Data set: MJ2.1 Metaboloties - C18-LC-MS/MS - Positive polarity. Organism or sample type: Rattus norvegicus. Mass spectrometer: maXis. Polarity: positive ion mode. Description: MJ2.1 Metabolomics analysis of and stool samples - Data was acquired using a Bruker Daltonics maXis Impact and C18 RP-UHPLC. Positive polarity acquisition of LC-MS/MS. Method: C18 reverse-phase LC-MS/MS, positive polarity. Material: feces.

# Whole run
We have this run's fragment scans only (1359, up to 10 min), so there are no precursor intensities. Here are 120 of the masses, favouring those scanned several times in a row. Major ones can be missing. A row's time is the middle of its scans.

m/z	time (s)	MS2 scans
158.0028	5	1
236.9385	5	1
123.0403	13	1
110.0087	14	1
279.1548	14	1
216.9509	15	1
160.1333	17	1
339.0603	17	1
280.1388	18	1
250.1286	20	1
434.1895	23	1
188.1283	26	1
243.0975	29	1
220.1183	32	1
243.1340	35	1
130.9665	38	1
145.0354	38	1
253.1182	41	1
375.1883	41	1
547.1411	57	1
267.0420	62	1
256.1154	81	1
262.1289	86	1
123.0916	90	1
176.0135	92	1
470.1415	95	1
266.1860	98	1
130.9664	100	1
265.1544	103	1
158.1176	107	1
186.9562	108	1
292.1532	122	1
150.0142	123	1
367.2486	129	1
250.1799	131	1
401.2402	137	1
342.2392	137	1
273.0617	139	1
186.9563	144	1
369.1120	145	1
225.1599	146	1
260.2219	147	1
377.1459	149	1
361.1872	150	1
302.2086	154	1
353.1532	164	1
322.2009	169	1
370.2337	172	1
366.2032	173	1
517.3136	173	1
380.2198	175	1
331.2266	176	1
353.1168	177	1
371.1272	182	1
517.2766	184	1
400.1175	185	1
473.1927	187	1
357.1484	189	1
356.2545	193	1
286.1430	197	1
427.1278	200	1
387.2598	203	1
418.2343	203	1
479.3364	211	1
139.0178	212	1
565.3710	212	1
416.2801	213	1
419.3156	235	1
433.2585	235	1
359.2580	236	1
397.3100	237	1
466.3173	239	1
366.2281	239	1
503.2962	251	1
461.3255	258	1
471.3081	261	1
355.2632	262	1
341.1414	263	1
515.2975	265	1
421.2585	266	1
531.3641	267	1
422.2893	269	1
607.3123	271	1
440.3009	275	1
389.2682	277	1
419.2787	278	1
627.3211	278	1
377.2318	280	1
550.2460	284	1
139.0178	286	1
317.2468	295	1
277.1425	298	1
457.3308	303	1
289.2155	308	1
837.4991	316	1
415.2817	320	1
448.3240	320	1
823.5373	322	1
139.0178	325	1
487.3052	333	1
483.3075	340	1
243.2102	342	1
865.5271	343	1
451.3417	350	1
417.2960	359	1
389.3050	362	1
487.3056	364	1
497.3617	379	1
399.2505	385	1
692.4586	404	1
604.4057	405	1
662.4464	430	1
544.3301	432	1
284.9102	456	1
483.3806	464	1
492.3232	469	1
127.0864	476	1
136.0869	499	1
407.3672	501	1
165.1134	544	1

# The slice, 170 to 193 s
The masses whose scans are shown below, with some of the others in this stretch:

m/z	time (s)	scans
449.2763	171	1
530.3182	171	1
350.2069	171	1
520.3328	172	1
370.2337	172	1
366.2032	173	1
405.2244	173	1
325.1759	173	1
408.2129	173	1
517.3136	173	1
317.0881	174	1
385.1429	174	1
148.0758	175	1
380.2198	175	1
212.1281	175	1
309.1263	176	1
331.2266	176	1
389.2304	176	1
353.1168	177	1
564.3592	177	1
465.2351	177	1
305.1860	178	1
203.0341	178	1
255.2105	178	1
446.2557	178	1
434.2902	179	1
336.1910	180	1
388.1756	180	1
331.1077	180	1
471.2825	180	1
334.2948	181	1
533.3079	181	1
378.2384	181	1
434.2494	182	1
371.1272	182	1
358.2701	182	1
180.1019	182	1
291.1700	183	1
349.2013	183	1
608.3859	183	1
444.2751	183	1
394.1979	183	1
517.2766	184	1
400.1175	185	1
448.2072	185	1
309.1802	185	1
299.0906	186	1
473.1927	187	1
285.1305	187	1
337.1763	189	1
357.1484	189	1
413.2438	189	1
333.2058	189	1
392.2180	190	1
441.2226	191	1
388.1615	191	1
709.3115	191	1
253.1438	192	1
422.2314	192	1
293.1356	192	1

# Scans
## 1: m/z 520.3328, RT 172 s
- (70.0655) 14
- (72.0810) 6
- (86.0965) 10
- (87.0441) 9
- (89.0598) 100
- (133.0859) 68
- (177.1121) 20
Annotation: The ion is C22H50NO12+. (p = 0.98). Likely class: Organooxygen compounds.
Fragment ions: 177.1121 = C8H17O4+; 133.0859 = C6H13O3+; 89.0598 = C4H9O2+; 87.0441 = C4H7O2+

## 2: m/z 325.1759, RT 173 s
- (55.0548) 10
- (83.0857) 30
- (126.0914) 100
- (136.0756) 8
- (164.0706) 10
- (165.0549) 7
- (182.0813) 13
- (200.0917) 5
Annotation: Ion formula probably C16H25N2O5+. (p = 0.58).
Fragment ions: 200.0917 = C9H14NO4+; 182.0813 = C9H12NO3+; 165.0549 = C9H9O3+; 164.0706 = C9H10NO2+; 136.0756 = C8H10NO+; 126.0914 = C7H12NO+; 83.0857 = C6H11+; 55.0548 = C4H7+

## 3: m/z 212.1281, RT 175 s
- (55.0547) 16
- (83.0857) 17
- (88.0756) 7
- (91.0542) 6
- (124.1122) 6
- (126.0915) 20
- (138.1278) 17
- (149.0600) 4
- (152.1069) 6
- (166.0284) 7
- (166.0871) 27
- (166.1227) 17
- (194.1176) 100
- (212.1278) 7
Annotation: Likely formula C11H17NO3 ([M+H]+, ion C11H18NO3+). (p = 0.82).
Fragment ions: 212.1278 = C11H18NO3+ (precursor); 194.1176 = C11H16NO2+; 166.1227 = C10H16NO+; 166.0871 = C9H12NO2+; 152.1069 = C9H14NO+; 149.0600 = C9H9O2+; 138.1278 = C9H16N+; 126.0915 = C7H12NO+; 124.1122 = C8H14N+; 91.0542 = C7H7+; 88.0756 = C4H10NO+; 83.0857 = C6H11+; 55.0547 = C4H7+

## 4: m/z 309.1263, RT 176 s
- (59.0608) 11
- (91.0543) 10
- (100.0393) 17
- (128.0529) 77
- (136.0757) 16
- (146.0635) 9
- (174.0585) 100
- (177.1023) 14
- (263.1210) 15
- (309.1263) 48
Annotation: The ion is C15H21N2O3S+. (p = 1.00). Likely class: Carboxylic acids and derivatives.
Fragment ions: 309.1263 = C15H21N2O3S+ (precursor); 263.1210 = C14H19N2OS+; 177.1023 = C10H13N2O+; 174.0585 = C7H12NO2S+; 146.0635 = C6H12NOS+; 136.0757 = C8H10NO+; 128.0529 = C6H10NS+; 100.0393 = C4H6NO2+; 91.0543 = C7H7+; 59.0608 = C2H7N2+

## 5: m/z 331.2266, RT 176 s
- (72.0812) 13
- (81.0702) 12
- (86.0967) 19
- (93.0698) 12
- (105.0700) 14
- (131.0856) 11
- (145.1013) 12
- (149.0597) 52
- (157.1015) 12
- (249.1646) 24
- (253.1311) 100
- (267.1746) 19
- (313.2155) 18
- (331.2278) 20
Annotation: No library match. No formula scored well. Losses from the precursor: H2O to 313.2155. Fragments with one fitting formula: 157.1015 C12H13+, 145.1013 C11H13+, 131.0856 C10H11+, 105.0700 C8H9+, 93.0698 C7H9+, 86.0967 C5H12N+, 81.0702 C6H9+, 72.0812 C4H10N+. Possible markers: 86.0967 (leucine or isoleucine immonium).

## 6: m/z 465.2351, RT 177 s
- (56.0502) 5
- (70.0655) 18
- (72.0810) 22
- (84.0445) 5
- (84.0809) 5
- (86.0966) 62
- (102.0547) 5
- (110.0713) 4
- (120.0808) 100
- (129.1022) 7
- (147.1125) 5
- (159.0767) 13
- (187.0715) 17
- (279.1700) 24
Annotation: Likely formula C22H32N4O7 ([M+H]+, ion C22H33N4O7+). (p = 0.96). Likely class: Polypeptides.
Fragment ions: 279.1700 = C15H23N2O3+; 187.0715 = C7H11N2O4+; 159.0767 = C6H11N2O3+; 147.1125 = C6H15N2O2+; 129.1022 = C6H13N2O+; 120.0808 = C8H10N+; 110.0713 = C5H8N3+; 102.0547 = C4H8NO2+; 86.0966 = C5H12N+; 84.0809 = C5H10N+; 84.0445 = C4H6NO+; 72.0810 = C4H10N+; 70.0655 = C4H8N+; 56.0502 = C3H6N+

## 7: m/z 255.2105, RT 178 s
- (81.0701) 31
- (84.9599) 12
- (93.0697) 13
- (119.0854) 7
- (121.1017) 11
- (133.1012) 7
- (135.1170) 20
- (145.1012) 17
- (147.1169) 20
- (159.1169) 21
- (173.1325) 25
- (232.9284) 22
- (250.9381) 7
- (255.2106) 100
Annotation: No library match. No formula scored well. Fragments with one fitting formula: 173.1325 C13H17+, 159.1169 C12H15+, 147.1169 C11H15+, 145.1012 C11H13+, 135.1170 C10H15+, 133.1012 C10H13+, 121.1017 C9H13+, 119.0854 C9H11+, 93.0697 C7H9+, 81.0701 C6H9+.

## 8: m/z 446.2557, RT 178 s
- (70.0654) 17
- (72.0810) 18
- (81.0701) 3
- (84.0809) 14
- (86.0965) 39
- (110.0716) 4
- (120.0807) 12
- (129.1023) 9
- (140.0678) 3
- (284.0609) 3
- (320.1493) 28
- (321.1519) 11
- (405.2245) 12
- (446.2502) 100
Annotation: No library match. Candidate ion formulas, none certain: C26H32N5O2+ 0.21. Fragments with one fitting formula: 129.1023 C6H13N2O+, 120.0807 C8H10N+, 110.0716 C5H8N3+, 86.0965 C5H12N+, 84.0809 C5H10N+, 81.0701 C6H9+, 72.0810 C4H10N+, 70.0654 C4H8N+. Possible markers: 120.0807 (phenylalanine immonium), 86.0965 (leucine or isoleucine immonium), 84.0809 (lysine or pipecolate immonium).

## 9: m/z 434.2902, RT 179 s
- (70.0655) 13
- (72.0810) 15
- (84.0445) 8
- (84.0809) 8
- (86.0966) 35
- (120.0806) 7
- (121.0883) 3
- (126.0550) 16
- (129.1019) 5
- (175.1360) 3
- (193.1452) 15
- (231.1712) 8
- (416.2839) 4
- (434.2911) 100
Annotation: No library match. No formula scored well. Fragments with one fitting formula: 126.0550 C6H8NO2+, 120.0806 C8H10N+, 86.0966 C5H12N+, 84.0809 C5H10N+, 84.0445 C4H6NO+, 72.0810 C4H10N+, 70.0655 C4H8N+. Possible markers: 120.0806 (phenylalanine immonium), 86.0966 (leucine or isoleucine immonium), 84.0809 (lysine or pipecolate immonium).

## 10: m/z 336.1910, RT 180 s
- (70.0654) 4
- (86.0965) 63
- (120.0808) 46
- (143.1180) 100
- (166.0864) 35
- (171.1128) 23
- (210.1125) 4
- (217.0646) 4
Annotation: Likely formula C17H25N3O4 ([M+H]+, ion C17H26N3O4+). (p = 0.99).
Structure candidates for C17H25N3O4 [M+H]+, most likely first: Gly-Leu-Phe, CC(C)CC(NC(=O)CN)C(=O)NC(Cc1ccccc1)C(=O)O: 0.20; Leu-Gly-Phe, CC(C)CC(N)C(=O)NCC(=O)NC(Cc1ccccc1)C(=O)O: 0.05; Val-Ala-Phe, CC(NC(=O)C(N)C(C)C)C(=O)NC(Cc1ccccc1)C(=O)O: 0.04; none of these: 0.71
Fragment ions: 210.1125 = C11H16NO3+; 171.1128 = C8H15N2O2+; 166.0864 = C9H12NO2+; 143.1180 = C7H15N2O+; 120.0808 = C8H10N+; 86.0965 = C5H12N+; 70.0654 = C4H8N+

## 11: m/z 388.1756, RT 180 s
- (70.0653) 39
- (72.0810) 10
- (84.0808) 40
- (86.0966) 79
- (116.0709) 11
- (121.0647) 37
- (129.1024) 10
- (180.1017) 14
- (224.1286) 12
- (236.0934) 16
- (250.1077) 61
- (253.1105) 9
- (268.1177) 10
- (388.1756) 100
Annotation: Ion formula probably C21H26NO6+. (p = 0.61).
Fragment ions: 388.1756 = C21H26NO6+ (precursor); 268.1177 = C13H18NO5+; 253.1105 = C16H15NO2+•; 250.1077 = C13H16NO4+; 224.1286 = C12H18NO3+; 180.1017 = C10H14NO2+; 121.0647 = C8H9O+; 116.0709 = C5H10NO2+; 86.0966 = C5H12N+; 84.0808 = C5H10N+; 72.0810 = C4H10N+; 70.0653 = C4H8N+

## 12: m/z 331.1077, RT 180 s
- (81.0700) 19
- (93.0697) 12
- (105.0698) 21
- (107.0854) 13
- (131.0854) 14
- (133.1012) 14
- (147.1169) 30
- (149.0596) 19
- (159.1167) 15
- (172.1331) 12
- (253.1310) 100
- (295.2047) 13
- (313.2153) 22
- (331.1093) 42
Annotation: Ion formula probably C15H20N2NaO3S+. Another ion of the same compound would help confirm this. (p = 0.58).
Fragment ions: 331.1093 = C15H20N2NaO3S+ (precursor); 253.1310 = C14H18N2NaO+; 172.1331 = C9H18NO2+; 159.1167 = C12H15+; 149.0596 = C9H9O2+; 147.1169 = C11H15+; 133.1012 = C10H13+; 131.0854 = C10H11+; 107.0854 = C8H11+; 105.0698 = C8H9+; 93.0697 = C7H9+; 81.0700 = C6H9+

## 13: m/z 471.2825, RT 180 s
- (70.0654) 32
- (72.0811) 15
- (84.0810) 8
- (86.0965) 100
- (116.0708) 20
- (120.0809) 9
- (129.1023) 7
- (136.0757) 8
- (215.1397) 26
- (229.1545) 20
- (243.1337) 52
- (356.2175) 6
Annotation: Likely formula C22H38N4O7 ([M+H]+, ion C22H39N4O7+). (p = 0.98).
Fragment ions: 356.2175 = C17H30N3O5+; 243.1337 = C11H19N2O4+; 229.1545 = C11H21N2O3+; 215.1397 = C10H19N2O3+; 136.0757 = C8H10NO+; 129.1023 = C6H13N2O+; 120.0809 = C8H10N+; 116.0708 = C5H10NO2+; 86.0965 = C5H12N+; 84.0810 = C5H10N+; 72.0811 = C4H10N+; 70.0654 = C4H8N+

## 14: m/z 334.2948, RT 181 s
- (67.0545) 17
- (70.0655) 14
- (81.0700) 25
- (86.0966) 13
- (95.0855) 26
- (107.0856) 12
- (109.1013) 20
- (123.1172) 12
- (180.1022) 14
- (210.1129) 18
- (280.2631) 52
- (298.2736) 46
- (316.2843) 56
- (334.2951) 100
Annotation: Ion formula probably C18H40NO4+. (p = 0.70).
Fragment ions: 334.2951 = C18H40NO4+ (precursor); 316.2843 = C18H38NO3+; 298.2736 = C18H36NO2+; 280.2631 = C18H34NO+; 123.1172 = C9H15+; 109.1013 = C8H13+; 107.0856 = C8H11+; 95.0855 = C7H11+; 86.0966 = C5H12N+; 81.0700 = C6H9+; 70.0655 = C4H8N+; 67.0545 = C5H7+

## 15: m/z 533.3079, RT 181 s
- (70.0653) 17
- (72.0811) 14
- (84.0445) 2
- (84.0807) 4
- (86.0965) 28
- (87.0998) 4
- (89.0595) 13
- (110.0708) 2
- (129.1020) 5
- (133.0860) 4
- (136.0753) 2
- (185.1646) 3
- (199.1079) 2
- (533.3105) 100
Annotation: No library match. Candidate ion formulas, none certain: C25H45N2O10+ 0.28. Fragments with one fitting formula: 133.0860 C6H13O3+, 110.0708 C5H8N3+, 89.0595 C4H9O2+, 86.0965 C5H12N+, 84.0807 C5H10N+, 84.0445 C4H6NO+, 72.0811 C4H10N+, 70.0653 C4H8N+. Possible markers: 89.0595 (polyethylene glycol unit), 86.0965 (leucine or isoleucine immonium), 70.0653 (proline immonium).

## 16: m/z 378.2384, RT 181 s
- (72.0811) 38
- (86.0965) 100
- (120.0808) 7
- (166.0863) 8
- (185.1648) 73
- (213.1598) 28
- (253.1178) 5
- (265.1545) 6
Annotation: Likely formula C20H31N3O4 ([M+H]+, ion C20H32N3O4+). (p = 1.00). Likely class: Polypeptides.
Structure candidates for C20H31N3O4 [M+H]+, most likely first: Ile-Val-Phe, CCC(C)C(N)C(=O)NC(C(=O)NC(Cc1ccccc1)C(=O)O)C(C)C: 0.44; Leu-Val-Phe, CC(C)CC(N)C(=O)NC(C(=O)NC(Cc1ccccc1)C(=O)O)C(C)C: 0.04; Val-Ile-Phe, CCC(C)C(NC(=O)C(N)C(C)C)C(=O)NC(Cc1ccccc1)C(=O)O: 0.03; none of these: 0.49
Fragment ions: 265.1545 = C14H21N2O3+; 253.1178 = C12H17N2O4+; 213.1598 = C11H21N2O2+; 185.1648 = C10H21N2O+; 166.0863 = C9H12NO2+; 120.0808 = C8H10N+; 86.0965 = C5H12N+; 72.0811 = C4H10N+

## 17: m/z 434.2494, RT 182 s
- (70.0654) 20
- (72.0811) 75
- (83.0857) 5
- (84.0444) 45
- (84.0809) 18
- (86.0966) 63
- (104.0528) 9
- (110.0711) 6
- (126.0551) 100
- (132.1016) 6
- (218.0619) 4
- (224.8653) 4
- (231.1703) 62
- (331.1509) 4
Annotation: Likely formula C19H35N3O8 ([M+H]+, ion C19H36N3O8+). (p = 0.86).
Fragment ions: 331.1509 = C14H23N2O7+; 231.1703 = C11H23N2O3+; 218.0619 = C3H12N3O8+; 132.1016 = C6H14NO2+; 126.0551 = C6H8NO2+; 110.0711 = C5H8N3+; 86.0966 = C5H12N+; 84.0809 = C5H10N+; 84.0444 = C4H6NO+; 83.0857 = C6H11+; 72.0811 = C4H10N+; 70.0654 = C4H8N+

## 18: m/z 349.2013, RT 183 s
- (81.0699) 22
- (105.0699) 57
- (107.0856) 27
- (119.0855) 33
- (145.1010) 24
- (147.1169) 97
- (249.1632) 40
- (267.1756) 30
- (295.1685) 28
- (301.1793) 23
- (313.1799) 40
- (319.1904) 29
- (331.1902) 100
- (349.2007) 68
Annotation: Formula only (level 4): ion C20H29O5+; adduct uncertain.
Fragment ions: 349.2007 = C20H29O5+ (precursor); 331.1902 = C20H27O4+; 319.1904 = C19H27O4+; 313.1799 = C20H25O3+; 301.1793 = C19H25O3+; 295.1685 = C20H23O2+; 267.1756 = C19H23O+; 249.1632 = C19H21+; 147.1169 = C11H15+; 145.1010 = C11H13+; 119.0855 = C9H11+; 107.0856 = C8H11+; 105.0699 = C8H9+; 81.0699 = C6H9+

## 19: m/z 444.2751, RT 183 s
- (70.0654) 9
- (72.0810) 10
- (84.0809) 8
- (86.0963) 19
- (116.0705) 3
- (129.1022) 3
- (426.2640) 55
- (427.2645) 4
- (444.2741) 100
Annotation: Formula C26H37NO5 ([M+H]+), rings plus double bonds: 9. No structure assigned.
Fragment ions: 444.2741 = C26H38NO5+ (precursor); 426.2640 = C26H36NO4+; 116.0705 = C5H10NO2+; 86.0963 = C5H12N+; 84.0809 = C5H10N+; 72.0810 = C4H10N+; 70.0654 = C4H8N+

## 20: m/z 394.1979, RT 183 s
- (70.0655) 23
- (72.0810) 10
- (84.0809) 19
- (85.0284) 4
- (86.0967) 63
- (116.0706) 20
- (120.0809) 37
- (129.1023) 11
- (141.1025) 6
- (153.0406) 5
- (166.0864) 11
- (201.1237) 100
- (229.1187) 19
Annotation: Likely formula C19H27N3O6 ([M+H]+, ion C19H28N3O6+). (p = 0.99).
Structure candidates for C19H27N3O6 [M+H]+, most likely first: Leu-Asp-Phe, CC(C)CC(N)C(=O)NC(CC(=O)O)C(=O)NC(Cc1ccccc1)C(=O)O: 0.09; Asp-Leu-Phe, CC(C)CC(NC(=O)C(N)CC(=O)O)C(=O)NC(Cc1ccccc1)C(=O)O: 0.05; none of these: 0.86
Fragment ions: 229.1187 = C10H17N2O4+; 201.1237 = C9H17N2O3+; 166.0864 = C9H12NO2+; 141.1025 = C7H13N2O+; 129.1023 = C6H13N2O+; 120.0809 = C8H10N+; 116.0706 = C5H10NO2+; 86.0967 = C5H12N+; 85.0284 = C4H5O2+; 84.0809 = C5H10N+; 72.0810 = C4H10N+; 70.0655 = C4H8N+

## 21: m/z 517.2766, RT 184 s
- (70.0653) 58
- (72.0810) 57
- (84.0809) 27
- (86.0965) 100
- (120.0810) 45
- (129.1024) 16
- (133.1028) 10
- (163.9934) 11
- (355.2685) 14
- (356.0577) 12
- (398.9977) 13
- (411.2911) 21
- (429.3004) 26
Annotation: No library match. No formula scored well. Fragments with one fitting formula: 129.1024 C6H13N2O+, 120.0810 C8H10N+, 86.0965 C5H12N+, 84.0809 C5H10N+, 72.0810 C4H10N+, 70.0653 C4H8N+. Possible markers: 120.0810 (phenylalanine immonium), 86.0965 (leucine or isoleucine immonium), 84.0809 (lysine or pipecolate immonium).

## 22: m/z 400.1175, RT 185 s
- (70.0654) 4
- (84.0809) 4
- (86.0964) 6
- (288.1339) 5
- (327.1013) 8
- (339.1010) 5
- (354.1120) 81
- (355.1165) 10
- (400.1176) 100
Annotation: Level 4: C16H21N3O7S | [M+H]+.
Fragment ions: 400.1176 = C16H22N3O7S+ (precursor); 354.1120 = C15H20N3O5S+; 339.1010 = C15H19N2O5S+; 327.1013 = C14H19N2O5S+; 288.1339 = C15H18N3O3+; 86.0964 = C5H12N+; 84.0809 = C5H10N+; 70.0654 = C4H8N+

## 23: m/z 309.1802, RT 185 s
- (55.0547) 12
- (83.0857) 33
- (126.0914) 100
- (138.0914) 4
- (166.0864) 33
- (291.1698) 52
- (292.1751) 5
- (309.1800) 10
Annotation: C16H25N2O4+ fits the precursor's mass; [M+H]+ of C16H24N2O4. Structure not assigned.
Fragment ions: 309.1800 = C16H25N2O4+ (precursor); 291.1698 = C16H23N2O3+; 166.0864 = C9H12NO2+; 138.0914 = C8H12NO+; 126.0914 = C7H12NO+; 83.0857 = C6H11+; 55.0547 = C4H7+

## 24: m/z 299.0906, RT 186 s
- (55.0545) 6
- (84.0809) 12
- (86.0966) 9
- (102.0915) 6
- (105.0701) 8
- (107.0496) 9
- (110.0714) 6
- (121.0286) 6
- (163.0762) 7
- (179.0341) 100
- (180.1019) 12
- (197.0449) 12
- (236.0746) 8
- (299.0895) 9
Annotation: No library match. Candidate ion formulas, none certain: C11H16N4O4P+ 0.08. Fragments with one fitting formula: 110.0714 C5H8N3+, 107.0496 C7H7O+, 105.0701 C8H9+, 102.0915 C5H12NO+, 86.0966 C5H12N+, 84.0809 C5H10N+, 55.0545 C4H7+.

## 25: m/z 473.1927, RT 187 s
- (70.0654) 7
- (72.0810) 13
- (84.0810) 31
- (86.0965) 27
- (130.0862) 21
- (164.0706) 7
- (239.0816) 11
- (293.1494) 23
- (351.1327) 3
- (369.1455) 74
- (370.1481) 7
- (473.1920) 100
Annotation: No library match. No formula scored well. Fragments with one fitting formula: 130.0862 C6H12NO2+, 86.0965 C5H12N+, 84.0810 C5H10N+, 72.0810 C4H10N+, 70.0654 C4H8N+. Possible markers: 86.0965 (leucine or isoleucine immonium), 84.0810 (lysine or pipecolate immonium).

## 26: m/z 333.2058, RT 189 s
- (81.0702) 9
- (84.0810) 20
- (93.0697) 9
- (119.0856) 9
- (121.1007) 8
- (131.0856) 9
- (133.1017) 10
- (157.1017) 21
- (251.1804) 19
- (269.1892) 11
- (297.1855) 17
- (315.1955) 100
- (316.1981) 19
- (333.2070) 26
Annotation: Precursor ion composition C20H29O4+; no structure assigned.
Fragment ions: 333.2070 = C20H29O4+ (precursor); 315.1955 = C20H27O3+; 297.1855 = C20H25O2+; 269.1892 = C19H25O+; 251.1804 = C19H23+; 157.1017 = C12H13+; 133.1017 = C10H13+; 131.0856 = C10H11+; 121.1007 = C9H13+; 119.0856 = C9H11+; 93.0697 = C7H9+; 81.0702 = C6H9+

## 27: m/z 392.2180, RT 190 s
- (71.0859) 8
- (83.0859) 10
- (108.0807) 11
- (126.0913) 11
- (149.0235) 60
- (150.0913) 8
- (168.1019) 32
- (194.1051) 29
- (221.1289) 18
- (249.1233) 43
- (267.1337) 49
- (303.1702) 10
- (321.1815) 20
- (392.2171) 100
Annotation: Ion formula probably C20H30N3O5+. (p = 0.54).
Fragment ions: 392.2171 = C20H30N3O5+ (precursor); 321.1815 = C17H25N2O4+; 303.1702 = C17H23N2O3+; 267.1337 = C13H19N2O4+; 249.1233 = C13H17N2O3+; 221.1289 = C12H17N2O2+; 194.1051 = C10H14N2O2+•; 168.1019 = C9H14NO2+; 150.0913 = C9H12NO+; 149.0235 = C8H5O3+; 126.0913 = C7H12NO+; 108.0807 = C7H10N+; 83.0859 = C6H11+; 71.0859 = C5H11+

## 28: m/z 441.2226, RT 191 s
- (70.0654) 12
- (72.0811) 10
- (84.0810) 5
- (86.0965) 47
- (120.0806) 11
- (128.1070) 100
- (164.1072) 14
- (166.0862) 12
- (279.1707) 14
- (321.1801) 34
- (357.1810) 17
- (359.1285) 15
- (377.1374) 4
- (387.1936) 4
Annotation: Likely formula C21H32N2O8 ([M+H]+, ion C21H33N2O8+). (p = 0.88). Likely class: Carboxylic acids and derivatives.
Structure candidates for C21H32N2O8 [M+H]+, most likely first: CC(C)CC(NC1OC(CO)C(O)C(O)C1O)C(=O)NC(Cc1ccccc1)C(=O)O (in silico): 0.11; none of these: 0.89
Fragment ions: 357.1810 = C20H25N2O4+; 321.1801 = C17H25N2O4+; 279.1707 = C15H23N2O3+; 166.0862 = C9H12NO2+; 164.1072 = C10H14NO+; 128.1070 = C7H14NO+; 120.0806 = C8H10N+; 86.0965 = C5H12N+; 84.0810 = C5H10N+; 72.0811 = C4H10N+; 70.0654 = C4H8N+

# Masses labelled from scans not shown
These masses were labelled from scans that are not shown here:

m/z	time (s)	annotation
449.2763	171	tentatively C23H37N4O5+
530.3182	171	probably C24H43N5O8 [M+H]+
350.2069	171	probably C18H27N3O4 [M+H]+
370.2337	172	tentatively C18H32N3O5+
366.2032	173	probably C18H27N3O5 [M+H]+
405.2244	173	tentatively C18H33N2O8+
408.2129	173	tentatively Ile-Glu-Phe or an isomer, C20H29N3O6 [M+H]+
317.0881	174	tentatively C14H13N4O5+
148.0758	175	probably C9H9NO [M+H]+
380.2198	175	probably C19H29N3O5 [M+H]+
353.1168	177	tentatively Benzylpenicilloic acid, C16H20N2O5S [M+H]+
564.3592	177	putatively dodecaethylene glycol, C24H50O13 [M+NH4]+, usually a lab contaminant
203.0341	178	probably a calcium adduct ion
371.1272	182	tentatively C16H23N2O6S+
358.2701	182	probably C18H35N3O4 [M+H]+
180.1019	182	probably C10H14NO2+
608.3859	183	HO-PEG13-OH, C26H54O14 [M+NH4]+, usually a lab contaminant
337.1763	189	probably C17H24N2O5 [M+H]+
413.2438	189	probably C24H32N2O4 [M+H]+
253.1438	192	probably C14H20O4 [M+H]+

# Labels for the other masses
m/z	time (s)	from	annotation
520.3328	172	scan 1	C22H50NO12+
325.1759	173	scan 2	tentatively C16H25N2O5+
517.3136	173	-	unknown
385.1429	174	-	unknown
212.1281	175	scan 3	probably C11H17NO3 [M+H]+
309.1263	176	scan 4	C15H21N2O3S+
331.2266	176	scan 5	unknown
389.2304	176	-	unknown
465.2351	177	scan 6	probably C22H32N4O7 [M+H]+
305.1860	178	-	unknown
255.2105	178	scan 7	unknown
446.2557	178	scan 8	unknown
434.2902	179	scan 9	unknown
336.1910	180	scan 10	probably C17H25N3O4 [M+H]+
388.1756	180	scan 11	tentatively C21H26NO6+
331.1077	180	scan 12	tentatively C15H20N2NaO3S+
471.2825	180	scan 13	probably C22H38N4O7 [M+H]+
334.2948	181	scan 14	tentatively C18H40NO4+
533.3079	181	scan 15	unknown
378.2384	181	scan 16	probably C20H31N3O4 [M+H]+
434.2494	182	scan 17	probably C19H35N3O8 [M+H]+
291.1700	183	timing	probably [M+H-H2O]+ of the molecule that gives 309.1802 (C16H24N2O4)
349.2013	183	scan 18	C20H29O5+
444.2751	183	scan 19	probably C26H37NO5 [M+H]+
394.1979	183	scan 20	probably C19H27N3O6 [M+H]+
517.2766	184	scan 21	unknown
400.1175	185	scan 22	probably C16H21N3O7S [M+H]+
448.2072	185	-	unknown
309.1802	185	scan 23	probably C16H24N2O4 [M+H]+
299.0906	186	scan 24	unknown
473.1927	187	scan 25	unknown
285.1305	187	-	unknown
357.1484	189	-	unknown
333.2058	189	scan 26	C20H29O4+
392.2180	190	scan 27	tentatively C20H30N3O5+
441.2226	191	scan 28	probably C21H32N2O8 [M+H]+
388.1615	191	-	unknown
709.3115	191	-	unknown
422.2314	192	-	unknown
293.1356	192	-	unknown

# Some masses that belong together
- At 185 s, 2 masses probably come from one molecule, C16H24N2O4: 309.1802 [M+H]+ and 291.1700 [M+H-H2O]+.